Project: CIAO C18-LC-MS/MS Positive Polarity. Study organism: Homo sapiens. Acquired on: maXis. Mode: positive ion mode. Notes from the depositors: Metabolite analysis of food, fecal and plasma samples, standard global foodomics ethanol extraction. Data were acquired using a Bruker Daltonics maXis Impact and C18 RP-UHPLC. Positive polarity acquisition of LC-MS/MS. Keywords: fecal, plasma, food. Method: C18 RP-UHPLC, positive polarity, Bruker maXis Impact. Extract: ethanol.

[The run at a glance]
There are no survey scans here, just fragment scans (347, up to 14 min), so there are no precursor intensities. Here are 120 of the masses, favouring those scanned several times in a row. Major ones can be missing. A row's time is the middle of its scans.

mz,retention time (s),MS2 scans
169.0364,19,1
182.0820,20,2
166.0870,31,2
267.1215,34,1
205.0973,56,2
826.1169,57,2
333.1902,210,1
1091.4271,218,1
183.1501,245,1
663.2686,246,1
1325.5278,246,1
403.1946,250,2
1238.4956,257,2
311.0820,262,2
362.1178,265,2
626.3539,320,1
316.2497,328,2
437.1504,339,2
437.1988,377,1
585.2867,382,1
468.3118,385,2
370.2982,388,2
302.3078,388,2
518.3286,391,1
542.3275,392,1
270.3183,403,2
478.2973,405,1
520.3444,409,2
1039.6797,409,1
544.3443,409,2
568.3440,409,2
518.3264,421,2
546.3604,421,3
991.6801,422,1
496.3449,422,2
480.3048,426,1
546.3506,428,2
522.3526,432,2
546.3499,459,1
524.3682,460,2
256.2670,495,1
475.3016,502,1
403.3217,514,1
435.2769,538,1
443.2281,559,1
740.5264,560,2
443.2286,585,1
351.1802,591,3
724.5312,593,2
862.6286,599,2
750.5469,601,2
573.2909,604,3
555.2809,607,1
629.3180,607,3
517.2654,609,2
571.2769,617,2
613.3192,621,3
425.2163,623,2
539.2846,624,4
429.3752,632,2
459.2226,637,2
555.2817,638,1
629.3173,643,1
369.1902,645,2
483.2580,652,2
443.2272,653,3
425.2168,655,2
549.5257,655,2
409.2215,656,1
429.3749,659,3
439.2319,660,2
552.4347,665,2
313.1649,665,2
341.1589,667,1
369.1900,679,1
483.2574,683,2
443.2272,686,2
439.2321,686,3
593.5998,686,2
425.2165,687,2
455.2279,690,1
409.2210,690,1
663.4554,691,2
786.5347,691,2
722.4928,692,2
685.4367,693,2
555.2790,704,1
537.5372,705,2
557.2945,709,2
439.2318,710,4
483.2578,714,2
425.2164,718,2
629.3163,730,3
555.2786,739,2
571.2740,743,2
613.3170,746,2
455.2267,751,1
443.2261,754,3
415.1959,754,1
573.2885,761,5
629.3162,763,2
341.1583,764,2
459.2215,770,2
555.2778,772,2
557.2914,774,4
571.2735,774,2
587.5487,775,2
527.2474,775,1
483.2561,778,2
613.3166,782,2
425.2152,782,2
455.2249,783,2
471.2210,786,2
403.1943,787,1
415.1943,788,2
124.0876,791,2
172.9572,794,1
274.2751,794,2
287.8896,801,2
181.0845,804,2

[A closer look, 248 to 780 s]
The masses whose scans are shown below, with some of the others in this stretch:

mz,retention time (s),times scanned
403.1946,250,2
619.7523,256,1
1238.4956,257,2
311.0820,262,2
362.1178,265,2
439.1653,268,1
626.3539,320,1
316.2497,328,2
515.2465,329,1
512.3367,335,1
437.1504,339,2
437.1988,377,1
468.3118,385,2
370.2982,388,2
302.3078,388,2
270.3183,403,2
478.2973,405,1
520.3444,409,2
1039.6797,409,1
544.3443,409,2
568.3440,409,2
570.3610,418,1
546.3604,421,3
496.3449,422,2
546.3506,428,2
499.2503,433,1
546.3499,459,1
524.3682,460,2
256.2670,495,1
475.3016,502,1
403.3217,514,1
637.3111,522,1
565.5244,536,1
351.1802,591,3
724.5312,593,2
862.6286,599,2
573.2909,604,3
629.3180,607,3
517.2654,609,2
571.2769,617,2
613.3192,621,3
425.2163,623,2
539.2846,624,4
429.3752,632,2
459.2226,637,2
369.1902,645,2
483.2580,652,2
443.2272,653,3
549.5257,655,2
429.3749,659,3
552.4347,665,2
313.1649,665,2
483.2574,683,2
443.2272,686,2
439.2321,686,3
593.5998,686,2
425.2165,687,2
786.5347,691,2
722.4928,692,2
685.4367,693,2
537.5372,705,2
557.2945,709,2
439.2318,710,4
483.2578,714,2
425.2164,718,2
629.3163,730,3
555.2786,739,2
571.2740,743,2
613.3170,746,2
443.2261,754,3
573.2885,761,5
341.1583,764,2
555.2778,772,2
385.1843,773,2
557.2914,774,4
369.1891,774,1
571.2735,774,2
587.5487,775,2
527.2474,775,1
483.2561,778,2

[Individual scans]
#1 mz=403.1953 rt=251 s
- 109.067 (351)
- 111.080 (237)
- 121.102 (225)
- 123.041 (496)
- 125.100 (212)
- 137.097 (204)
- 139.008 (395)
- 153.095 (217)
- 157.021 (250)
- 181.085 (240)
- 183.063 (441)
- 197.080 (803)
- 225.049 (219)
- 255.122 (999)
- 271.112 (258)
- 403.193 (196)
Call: Low-mass fragments fit 109.067 C7H9O+.

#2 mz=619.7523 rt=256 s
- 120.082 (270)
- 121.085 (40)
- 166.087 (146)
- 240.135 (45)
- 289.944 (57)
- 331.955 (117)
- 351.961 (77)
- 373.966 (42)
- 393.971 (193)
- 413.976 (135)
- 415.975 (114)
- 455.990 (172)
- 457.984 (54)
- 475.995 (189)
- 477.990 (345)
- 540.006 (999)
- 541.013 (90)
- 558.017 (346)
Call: Likely inorganic or metal-containing ion. (p = 0.80)

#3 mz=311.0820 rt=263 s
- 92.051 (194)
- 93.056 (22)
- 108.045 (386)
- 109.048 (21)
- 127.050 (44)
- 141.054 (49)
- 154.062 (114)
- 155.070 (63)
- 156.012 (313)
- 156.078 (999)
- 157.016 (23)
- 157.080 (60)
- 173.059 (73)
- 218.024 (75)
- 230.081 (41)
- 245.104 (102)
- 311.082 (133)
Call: [M+H]+ of C12H14N4O4S, probably Sulfadimethoxine, COc1cc(NS(=O)(=O)c2ccc(N)cc2)nc(OC)n1. (p = 0.79). Class: Benzene and substituted derivatives.
Possible structures for C12H14N4O4S [M+H]+ (probability):
  Sulfadimethoxine, COc1cc(NS(=O)(=O)c2ccc(N)cc2)nc(OC)n1 79%
  sulphamoprine, COc1cc(OC)nc(NS(=O)(=O)c2ccc(N)cc2)n1 9%
  Sulfadoxine, COc1ncnc(NS(=O)(=O)c2ccc(N)cc2)c1OC 5%
  something else 7%
Assigned peaks:
  m/z 92.051 C6H6N+ (piece *c1ccc(N)cc1)
  m/z 108.045 C6H6NO+
  m/z 127.050 C5H7N2O2+
  m/z 154.062 C6H8N3O2+ (piece *Nc1cc(OC)nc(OC)n1)
  m/z 156.012 C6H6NO2S+ (piece *S(=O)(=O)c1ccc(N)cc1)
  m/z 156.078 C6H10N3O2+ (piece *Nc1cc(OC)nc(OC)n1)
  m/z 218.024 C6H8N3O4S+ (piece *S(=O)(=O)Nc1cc(OC)nc(OC)n1)
  m/z 245.104 C12H13N4O2+
  m/z 311.082 precursor

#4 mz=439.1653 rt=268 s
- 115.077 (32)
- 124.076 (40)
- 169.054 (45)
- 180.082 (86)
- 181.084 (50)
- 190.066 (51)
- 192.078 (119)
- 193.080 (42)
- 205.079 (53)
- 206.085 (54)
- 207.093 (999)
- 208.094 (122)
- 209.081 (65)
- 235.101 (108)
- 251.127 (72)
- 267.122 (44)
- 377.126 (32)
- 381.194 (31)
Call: [M+H]+ of C22H23ClN6O2; a weak lead is CC(O)CCc1nc(Cl)c(CO)n1Cc1ccc(-c2ccccc2-c2nn[nH]n2)cc1 or something close to it. (p = 0.52).
Possible structures for C22H23ClN6O2 [M+H]+ (probability):
  CC(O)CCc1nc(Cl)c(CO)n1Cc1ccc(-c2ccccc2-c2nn[nH]n2)cc1 41%
  CCCC(O)c1nc(Cl)c(CO)n1Cc1ccc(-c2ccccc2-c2nn[nH]n2)cc1 6%
  something else 53%
Assigned peaks:
  m/z 169.054 C8H10ClN2+
  m/z 180.082 C13H10N+
  m/z 181.084 C6H9N6O+
  m/z 190.066 C14H8N+
  m/z 205.079 C13H14Cl+

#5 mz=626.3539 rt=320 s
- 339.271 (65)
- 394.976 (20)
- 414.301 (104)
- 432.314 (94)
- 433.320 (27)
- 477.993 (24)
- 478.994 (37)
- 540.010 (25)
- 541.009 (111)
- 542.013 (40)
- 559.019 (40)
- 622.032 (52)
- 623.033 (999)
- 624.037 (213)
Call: Ion C32H52NO11+, likely [M+H]+ of C32H51NO11; structure open. Much of the strong signal is not assigned to this ion.

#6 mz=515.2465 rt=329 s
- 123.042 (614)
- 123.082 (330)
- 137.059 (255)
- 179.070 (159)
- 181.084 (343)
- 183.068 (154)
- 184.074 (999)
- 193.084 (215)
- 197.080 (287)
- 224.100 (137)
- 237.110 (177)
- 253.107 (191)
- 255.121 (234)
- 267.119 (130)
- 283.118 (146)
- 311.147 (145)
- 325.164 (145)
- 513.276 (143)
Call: Not annotated.

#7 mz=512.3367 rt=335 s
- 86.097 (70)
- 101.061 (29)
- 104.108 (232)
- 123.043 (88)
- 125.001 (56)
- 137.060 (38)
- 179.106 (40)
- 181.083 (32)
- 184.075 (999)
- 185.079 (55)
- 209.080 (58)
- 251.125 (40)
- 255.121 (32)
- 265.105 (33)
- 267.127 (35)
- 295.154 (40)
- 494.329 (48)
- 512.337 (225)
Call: Ion C24H51NO8P+, likely [M+H]+ of C24H50NO8P; structure open. (p = 0.75). Class: Glycerophospholipids.
Assigned peaks:
  m/z 86.097 C5H12N+
  m/z 104.108 C5H14NO+
  m/z 125.001 C2H6O4P+
  m/z 184.075 C5H15NO4P+
  m/z 494.329 C24H49NO7P+
  m/z 512.337 precursor

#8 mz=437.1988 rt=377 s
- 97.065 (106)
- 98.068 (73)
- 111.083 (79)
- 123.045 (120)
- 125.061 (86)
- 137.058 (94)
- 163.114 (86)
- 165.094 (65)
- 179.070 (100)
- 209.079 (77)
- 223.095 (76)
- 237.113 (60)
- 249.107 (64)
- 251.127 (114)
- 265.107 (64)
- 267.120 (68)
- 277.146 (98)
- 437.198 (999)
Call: Best ion formula, uncertain: C24H30NaO6+. A better scan would help confirm this. (p = 0.71).
Assigned peaks:
  m/z 97.065 C6H9O+
  m/z 125.061 C7H9O2+
  m/z 163.114 C11H15O+
  m/z 223.095 C10H16NaO4+
  m/z 277.146 C16H21O4+
  m/z 437.198 precursor

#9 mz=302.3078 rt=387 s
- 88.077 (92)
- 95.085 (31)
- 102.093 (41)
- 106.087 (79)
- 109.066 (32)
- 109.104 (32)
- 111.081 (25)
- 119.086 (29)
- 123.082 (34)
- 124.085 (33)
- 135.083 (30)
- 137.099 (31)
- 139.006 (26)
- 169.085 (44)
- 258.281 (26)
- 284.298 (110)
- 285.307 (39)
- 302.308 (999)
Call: Ion C18H40NO2+, likely [M+H]+ of C18H39NO2; structure open. (p = 0.82).
Possible structures (probability):
  2,2'-(Tetradecylimino)diethanol, CCCCCCCCCCCCCCN(CCO)CCO as [M+H]+ 29%
  stearic acid, CCCCCCCCCCCCCCCCCC(=O)O as [M+NH4]+ 26%
  something else 45%
Assigned peaks:
  m/z 88.077 C4H10NO+
  m/z 95.085 C7H11+
  m/z 102.093 C5H12NO+
  m/z 106.087 C4H12NO2+
  m/z 111.081 C7H11O+
  m/z 258.281 C16H36NO+
  m/z 284.298 C18H38NO+
  m/z 302.308 precursor

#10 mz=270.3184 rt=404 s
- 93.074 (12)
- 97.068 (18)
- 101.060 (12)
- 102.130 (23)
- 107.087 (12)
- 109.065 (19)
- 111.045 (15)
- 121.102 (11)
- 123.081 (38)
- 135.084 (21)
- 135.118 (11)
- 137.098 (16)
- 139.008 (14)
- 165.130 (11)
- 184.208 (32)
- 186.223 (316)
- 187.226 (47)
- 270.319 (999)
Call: Composition C18H40N+; not identified further. A better scan would help confirm this. (p = 0.97).
Assigned peaks:
  m/z 102.130 C6H16N+
  m/z 184.208 C12H26N+
  m/z 186.223 C12H28N+
  m/z 270.319 precursor

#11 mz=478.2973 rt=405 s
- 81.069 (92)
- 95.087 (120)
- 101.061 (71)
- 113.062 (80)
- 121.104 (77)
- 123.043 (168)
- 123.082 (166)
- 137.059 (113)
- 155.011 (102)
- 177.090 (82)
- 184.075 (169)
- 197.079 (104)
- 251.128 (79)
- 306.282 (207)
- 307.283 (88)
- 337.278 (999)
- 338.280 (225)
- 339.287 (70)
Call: Best ion formula, uncertain: C23H45NO7P+. (p = 0.76). Class: Glycerophospholipids.
Assigned peaks:
  m/z 81.069 C6H9+
  m/z 95.087 C7H11+
  m/z 101.061 C5H9O2+
  m/z 155.011 C3H8O5P+
  m/z 184.075 C5H15NO4P+
  m/z 306.282 C20H36NO+
  m/z 337.278 C21H37O3+

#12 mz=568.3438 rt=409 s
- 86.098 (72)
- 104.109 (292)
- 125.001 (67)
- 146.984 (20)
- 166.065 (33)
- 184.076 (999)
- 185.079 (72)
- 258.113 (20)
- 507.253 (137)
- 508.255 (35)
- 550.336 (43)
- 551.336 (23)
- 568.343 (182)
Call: Likely the lipid LPC 22:6 (C30H50NO7P, [M+H]+). (p = 0.86).
Assigned peaks:
  m/z 86.098 C5H12N+
  m/z 125.001 C2H6O4P+
  m/z 550.336 C30H49NO6P+
  m/z 568.343 precursor

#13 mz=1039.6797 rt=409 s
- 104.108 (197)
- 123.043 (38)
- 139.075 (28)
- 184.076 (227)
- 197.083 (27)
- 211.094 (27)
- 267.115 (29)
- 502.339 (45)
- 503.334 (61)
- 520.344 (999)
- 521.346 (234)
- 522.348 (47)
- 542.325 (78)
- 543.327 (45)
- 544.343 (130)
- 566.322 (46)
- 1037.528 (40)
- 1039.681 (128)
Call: Best ion formula, uncertain: C52H101N2O14P2+. Much of the strong signal is not assigned to this ion.

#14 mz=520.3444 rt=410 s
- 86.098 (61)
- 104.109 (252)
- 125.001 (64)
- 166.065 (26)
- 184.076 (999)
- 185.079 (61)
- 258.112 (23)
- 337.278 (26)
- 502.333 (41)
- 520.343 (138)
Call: Level 3: LPC 18:2 | C26H50NO7P | [M+H]+.
Assigned peaks:
  m/z 86.098 C5H12N+
  m/z 104.109 C5H14NO+
  m/z 125.001 C2H6O4P+
  m/z 502.333 C26H49NO6P+
  m/z 520.343 precursor

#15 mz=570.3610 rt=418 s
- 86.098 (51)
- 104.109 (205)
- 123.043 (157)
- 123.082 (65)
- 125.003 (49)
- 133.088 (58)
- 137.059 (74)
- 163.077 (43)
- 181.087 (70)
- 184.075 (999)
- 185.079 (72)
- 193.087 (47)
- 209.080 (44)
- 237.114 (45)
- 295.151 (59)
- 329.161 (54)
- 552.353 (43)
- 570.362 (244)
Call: Tentatively the lipid LPC 22:5 (C30H52NO7P, [M+H]+). (p = 0.56).
Assigned peaks:
  m/z 86.098 C5H12N+
  m/z 163.077 C10H11O2+
  m/z 181.087 C10H13O3+
  m/z 193.087 C11H13O3+
  m/z 295.151 C23H19+
  m/z 570.362 precursor

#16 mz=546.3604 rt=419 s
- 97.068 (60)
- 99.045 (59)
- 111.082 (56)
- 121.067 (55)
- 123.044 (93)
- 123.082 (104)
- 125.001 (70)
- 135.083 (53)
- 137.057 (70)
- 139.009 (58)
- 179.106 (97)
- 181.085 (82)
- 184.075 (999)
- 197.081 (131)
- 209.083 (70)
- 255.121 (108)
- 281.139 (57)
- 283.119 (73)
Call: Best ion formula, uncertain: C28H53NO7P+. (p = 0.54). Class: Glycerophospholipids.
Assigned peaks:
  m/z 99.045 C5H7O2+
  m/z 111.082 C7H11O+
  m/z 121.067 C8H9O+
  m/z 125.001 C2H6O4P+

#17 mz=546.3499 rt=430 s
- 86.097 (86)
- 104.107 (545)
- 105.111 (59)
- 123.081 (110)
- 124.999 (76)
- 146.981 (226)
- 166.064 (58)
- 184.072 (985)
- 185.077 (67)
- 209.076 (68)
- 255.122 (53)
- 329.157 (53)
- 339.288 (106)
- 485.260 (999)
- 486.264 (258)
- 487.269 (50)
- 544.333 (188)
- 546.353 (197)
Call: Low-mass fragments fit 104.107 C5H14NO+, 86.097 C5H12N+. Commonly read as 104.107 (choline), though other structures fit.

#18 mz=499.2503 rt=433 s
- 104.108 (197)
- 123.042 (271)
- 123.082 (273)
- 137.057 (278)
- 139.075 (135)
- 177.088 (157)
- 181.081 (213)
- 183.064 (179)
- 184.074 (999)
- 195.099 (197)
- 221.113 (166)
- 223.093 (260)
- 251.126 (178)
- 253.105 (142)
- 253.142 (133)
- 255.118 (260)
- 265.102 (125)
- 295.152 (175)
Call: Low-mass fragments fit 104.108 C5H14NO+. Commonly read as 104.108 (choline), though other structures fit.

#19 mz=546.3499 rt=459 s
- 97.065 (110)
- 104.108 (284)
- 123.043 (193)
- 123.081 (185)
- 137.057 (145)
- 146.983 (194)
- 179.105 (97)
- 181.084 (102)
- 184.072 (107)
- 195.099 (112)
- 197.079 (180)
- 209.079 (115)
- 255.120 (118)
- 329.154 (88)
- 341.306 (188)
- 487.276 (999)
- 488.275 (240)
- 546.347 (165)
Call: Composition C26H54NNaO7P+; not identified further. (p = 1.00). Class: Glycerophospholipids.
Assigned peaks:
  m/z 97.065 C6H9O+
  m/z 104.108 C5H14NO+
  m/z 146.983 C2H5NaO4P+
  m/z 181.084 C8H14NaO3+
  m/z 341.306 C21H41O3+
  m/z 488.275 C22H44NNaO7P+

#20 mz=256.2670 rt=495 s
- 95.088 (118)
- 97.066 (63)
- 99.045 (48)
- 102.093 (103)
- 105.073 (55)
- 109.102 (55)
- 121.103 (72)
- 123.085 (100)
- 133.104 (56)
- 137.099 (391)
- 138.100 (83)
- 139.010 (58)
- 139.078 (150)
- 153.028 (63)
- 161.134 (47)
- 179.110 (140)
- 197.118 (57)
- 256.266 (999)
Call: Best ion formula, uncertain: C16H34NO+. A better scan would help confirm this.

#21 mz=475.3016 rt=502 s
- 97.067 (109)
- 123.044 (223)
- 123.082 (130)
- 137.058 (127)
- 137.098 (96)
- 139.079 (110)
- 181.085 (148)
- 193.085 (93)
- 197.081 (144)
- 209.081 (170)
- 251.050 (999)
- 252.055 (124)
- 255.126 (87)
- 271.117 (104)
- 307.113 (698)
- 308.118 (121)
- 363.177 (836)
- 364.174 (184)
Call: Best ion formula, uncertain: C28H44O4P+. A better scan would help confirm this.

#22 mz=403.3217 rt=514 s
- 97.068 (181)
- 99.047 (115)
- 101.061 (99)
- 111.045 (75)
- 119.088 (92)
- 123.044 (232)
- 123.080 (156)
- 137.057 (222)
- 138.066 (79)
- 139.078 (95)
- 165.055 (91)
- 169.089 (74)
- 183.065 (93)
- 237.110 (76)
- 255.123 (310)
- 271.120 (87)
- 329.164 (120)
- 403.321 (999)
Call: Low-mass fragments fit 101.061 C5H9O2+.

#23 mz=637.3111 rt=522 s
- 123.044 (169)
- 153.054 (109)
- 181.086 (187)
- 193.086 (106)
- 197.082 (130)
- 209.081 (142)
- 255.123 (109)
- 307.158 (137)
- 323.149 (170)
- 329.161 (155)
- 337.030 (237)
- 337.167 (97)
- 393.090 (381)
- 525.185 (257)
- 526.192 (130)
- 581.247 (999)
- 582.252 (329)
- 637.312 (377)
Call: Precursor loses C4H8 to 581.247. Formula candidates: C29H49O15+ 0.29.

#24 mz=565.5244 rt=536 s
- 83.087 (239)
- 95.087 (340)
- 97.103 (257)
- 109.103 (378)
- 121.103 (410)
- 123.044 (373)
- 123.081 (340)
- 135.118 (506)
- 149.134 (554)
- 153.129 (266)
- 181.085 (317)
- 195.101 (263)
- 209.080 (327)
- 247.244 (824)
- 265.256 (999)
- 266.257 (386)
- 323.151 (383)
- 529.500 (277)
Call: Composition C36H69O4+; not identified further. A better scan would help confirm this. (p = 0.95).
Assigned peaks:
  m/z 83.087 C6H11+
  m/z 95.087 C7H11+
  m/z 97.103 C7H13+
  m/z 135.118 C10H15+
  m/z 149.134 C11H17+
  m/z 153.129 C10H17O+
  m/z 247.244 C18H31+
  m/z 265.256 C18H33O+
  m/z 529.500 C36H65O2+

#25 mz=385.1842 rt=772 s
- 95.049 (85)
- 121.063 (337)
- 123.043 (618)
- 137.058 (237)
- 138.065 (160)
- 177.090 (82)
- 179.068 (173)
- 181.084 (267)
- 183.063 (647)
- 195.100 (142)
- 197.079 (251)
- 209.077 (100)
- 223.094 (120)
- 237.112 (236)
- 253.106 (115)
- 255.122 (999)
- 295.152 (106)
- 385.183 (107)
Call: Best ion formula, uncertain: C17H30NaO8+. (p = 0.60).
Assigned peaks:
  m/z 121.063 C6H10NaO+
  m/z 181.084 C8H14NaO3+
  m/z 183.063 C7H12NaO4+
  m/z 223.094 C10H16NaO4+
  m/z 253.106 C11H18NaO5+
  m/z 295.152 C14H24NaO5+
  m/z 385.183 precursor

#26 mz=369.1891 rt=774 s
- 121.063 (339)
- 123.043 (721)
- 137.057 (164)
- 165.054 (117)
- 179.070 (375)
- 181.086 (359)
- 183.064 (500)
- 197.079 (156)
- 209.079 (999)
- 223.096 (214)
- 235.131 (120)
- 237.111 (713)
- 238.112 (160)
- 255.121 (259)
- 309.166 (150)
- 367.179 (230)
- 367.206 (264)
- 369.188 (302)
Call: Best ion formula, uncertain: C17H30NaO7+. Another ion of the same compound would help confirm this. (p = 0.81).
Assigned peaks:
  m/z 121.063 C6H10NaO+
  m/z 165.054 C7H10NaO3+
  m/z 183.064 C7H12NaO4+
  m/z 223.096 C10H16NaO4+
  m/z 309.166 C15H26NaO5+
  m/z 369.188 precursor

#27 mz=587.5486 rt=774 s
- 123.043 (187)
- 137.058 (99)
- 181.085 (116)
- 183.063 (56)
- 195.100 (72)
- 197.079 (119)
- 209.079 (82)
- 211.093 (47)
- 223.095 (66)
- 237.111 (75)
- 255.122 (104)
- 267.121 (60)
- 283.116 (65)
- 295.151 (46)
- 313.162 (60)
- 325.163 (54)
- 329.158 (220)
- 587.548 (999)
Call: Best ion formula, uncertain: C36H72N2NaO2+. Another ion of the same compound would help confirm this.

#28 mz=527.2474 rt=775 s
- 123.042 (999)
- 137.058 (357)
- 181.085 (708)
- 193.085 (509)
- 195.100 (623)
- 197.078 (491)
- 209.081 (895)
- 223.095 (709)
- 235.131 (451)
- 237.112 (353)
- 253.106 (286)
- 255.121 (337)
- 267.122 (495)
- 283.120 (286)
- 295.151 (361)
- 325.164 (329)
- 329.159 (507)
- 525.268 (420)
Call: Best ion formula, uncertain: C24H40NaO11+. The call may need more than this one scan. (p = 0.66).
Assigned peaks:
  m/z 181.085 C8H14NaO3+
  m/z 193.085 C9H14NaO3+
  m/z 223.095 C10H16NaO4+
  m/z 283.120 C14H19O6+
  m/z 295.151 C14H24NaO5+

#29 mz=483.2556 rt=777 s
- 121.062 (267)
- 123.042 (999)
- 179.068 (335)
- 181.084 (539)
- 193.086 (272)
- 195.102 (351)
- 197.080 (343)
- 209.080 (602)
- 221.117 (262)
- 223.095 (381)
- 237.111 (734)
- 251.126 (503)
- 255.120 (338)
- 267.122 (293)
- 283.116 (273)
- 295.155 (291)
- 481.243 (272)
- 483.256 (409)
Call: Best ion formula, uncertain: C23H40NaO9+. A better scan would help confirm this. (p = 0.57).
Assigned peaks:
  m/z 121.062 C6H10NaO+
  m/z 181.084 C8H14NaO3+
  m/z 223.095 C10H16NaO4+
  m/z 283.116 C12H20NaO6+
  m/z 483.256 precursor

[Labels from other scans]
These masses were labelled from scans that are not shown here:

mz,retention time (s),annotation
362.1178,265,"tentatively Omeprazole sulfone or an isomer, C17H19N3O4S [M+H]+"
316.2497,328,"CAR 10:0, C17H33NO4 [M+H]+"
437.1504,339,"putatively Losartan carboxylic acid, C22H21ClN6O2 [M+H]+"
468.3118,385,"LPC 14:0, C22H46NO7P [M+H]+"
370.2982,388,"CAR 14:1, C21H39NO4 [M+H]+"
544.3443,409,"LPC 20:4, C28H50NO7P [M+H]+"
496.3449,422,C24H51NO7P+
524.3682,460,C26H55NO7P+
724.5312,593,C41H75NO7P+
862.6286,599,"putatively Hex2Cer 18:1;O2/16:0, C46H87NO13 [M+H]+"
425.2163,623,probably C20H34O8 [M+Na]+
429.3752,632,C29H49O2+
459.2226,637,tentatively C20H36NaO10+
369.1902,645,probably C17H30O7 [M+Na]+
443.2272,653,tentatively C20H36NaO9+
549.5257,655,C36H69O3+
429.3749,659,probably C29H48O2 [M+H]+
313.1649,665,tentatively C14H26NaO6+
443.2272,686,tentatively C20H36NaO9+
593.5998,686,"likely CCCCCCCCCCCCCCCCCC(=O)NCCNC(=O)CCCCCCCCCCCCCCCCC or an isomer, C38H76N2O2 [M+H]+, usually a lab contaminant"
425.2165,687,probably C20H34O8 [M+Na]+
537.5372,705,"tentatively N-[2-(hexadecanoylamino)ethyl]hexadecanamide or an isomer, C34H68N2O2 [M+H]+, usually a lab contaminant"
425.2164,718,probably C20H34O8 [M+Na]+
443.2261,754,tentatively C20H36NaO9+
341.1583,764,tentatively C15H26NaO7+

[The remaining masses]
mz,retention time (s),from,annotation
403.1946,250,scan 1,unknown
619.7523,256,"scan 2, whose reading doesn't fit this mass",unknown
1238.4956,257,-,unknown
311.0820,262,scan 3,"likely Sulfadimethoxine, C12H14N4O4S [M+H]+, often an added standard"
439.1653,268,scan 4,"tentatively CC(O)CCc1nc(Cl)c(CO)n1Cc1ccc(-c2ccccc2-c2nn[nH]n2)cc1 or an isomer, C22H23ClN6O2 [M+H]+"
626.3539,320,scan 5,probably C32H51NO11 [M+H]+ (the spectrum may be mixed)
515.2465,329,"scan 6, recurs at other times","unknown (perhaps background, or a peak's tail)"
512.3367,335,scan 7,probably C24H50NO8P [M+H]+
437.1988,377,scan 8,tentatively C24H30NaO6+
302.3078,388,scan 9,probably C18H39NO2 [M+H]+
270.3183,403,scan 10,probably C18H40N+
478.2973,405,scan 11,tentatively C23H45NO7P+
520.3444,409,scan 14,"LPC 18:2, C26H50NO7P [M+H]+"
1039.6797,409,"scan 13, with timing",probably [2M+H]+ of the molecule that gives 520.3444 (LPC 18:2)
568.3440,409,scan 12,"likely LPC 22:6, C30H50NO7P [M+H]+"
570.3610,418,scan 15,"tentatively LPC 22:5, C30H52NO7P [M+H]+"
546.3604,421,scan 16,tentatively C28H53NO7P+
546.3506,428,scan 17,unknown
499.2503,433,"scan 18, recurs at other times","unknown (perhaps background, or a peak's tail)"
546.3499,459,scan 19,C26H54NNaO7P+
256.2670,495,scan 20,tentatively C16H34NO+
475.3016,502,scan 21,tentatively C28H44O4P+
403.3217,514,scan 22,unknown
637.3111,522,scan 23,unknown
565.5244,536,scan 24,probably C36H69O4+
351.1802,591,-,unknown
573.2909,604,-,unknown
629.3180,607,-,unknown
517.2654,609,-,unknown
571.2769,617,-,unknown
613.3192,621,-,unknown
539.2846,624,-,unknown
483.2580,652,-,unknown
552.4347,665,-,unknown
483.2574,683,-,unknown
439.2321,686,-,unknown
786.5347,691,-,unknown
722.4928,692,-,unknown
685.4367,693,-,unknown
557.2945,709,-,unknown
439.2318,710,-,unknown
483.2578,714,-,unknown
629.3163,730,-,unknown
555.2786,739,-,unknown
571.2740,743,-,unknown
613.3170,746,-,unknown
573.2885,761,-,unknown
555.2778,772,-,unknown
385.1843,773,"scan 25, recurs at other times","tentatively C17H30NaO8+ (perhaps background, or a peak's tail)"
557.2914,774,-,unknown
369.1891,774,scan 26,tentatively C17H30NaO7+
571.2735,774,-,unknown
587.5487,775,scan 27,tentatively C36H72N2NaO2+
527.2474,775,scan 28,tentatively C24H40NaO11+
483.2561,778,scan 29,tentatively C23H40NaO9+

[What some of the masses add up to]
- At 409 s, 2 masses probably come from one molecule, LPC 18:2 (C26H50NO7P): 520.3444 [M+H]+ and 1039.6797 [2M+H]+.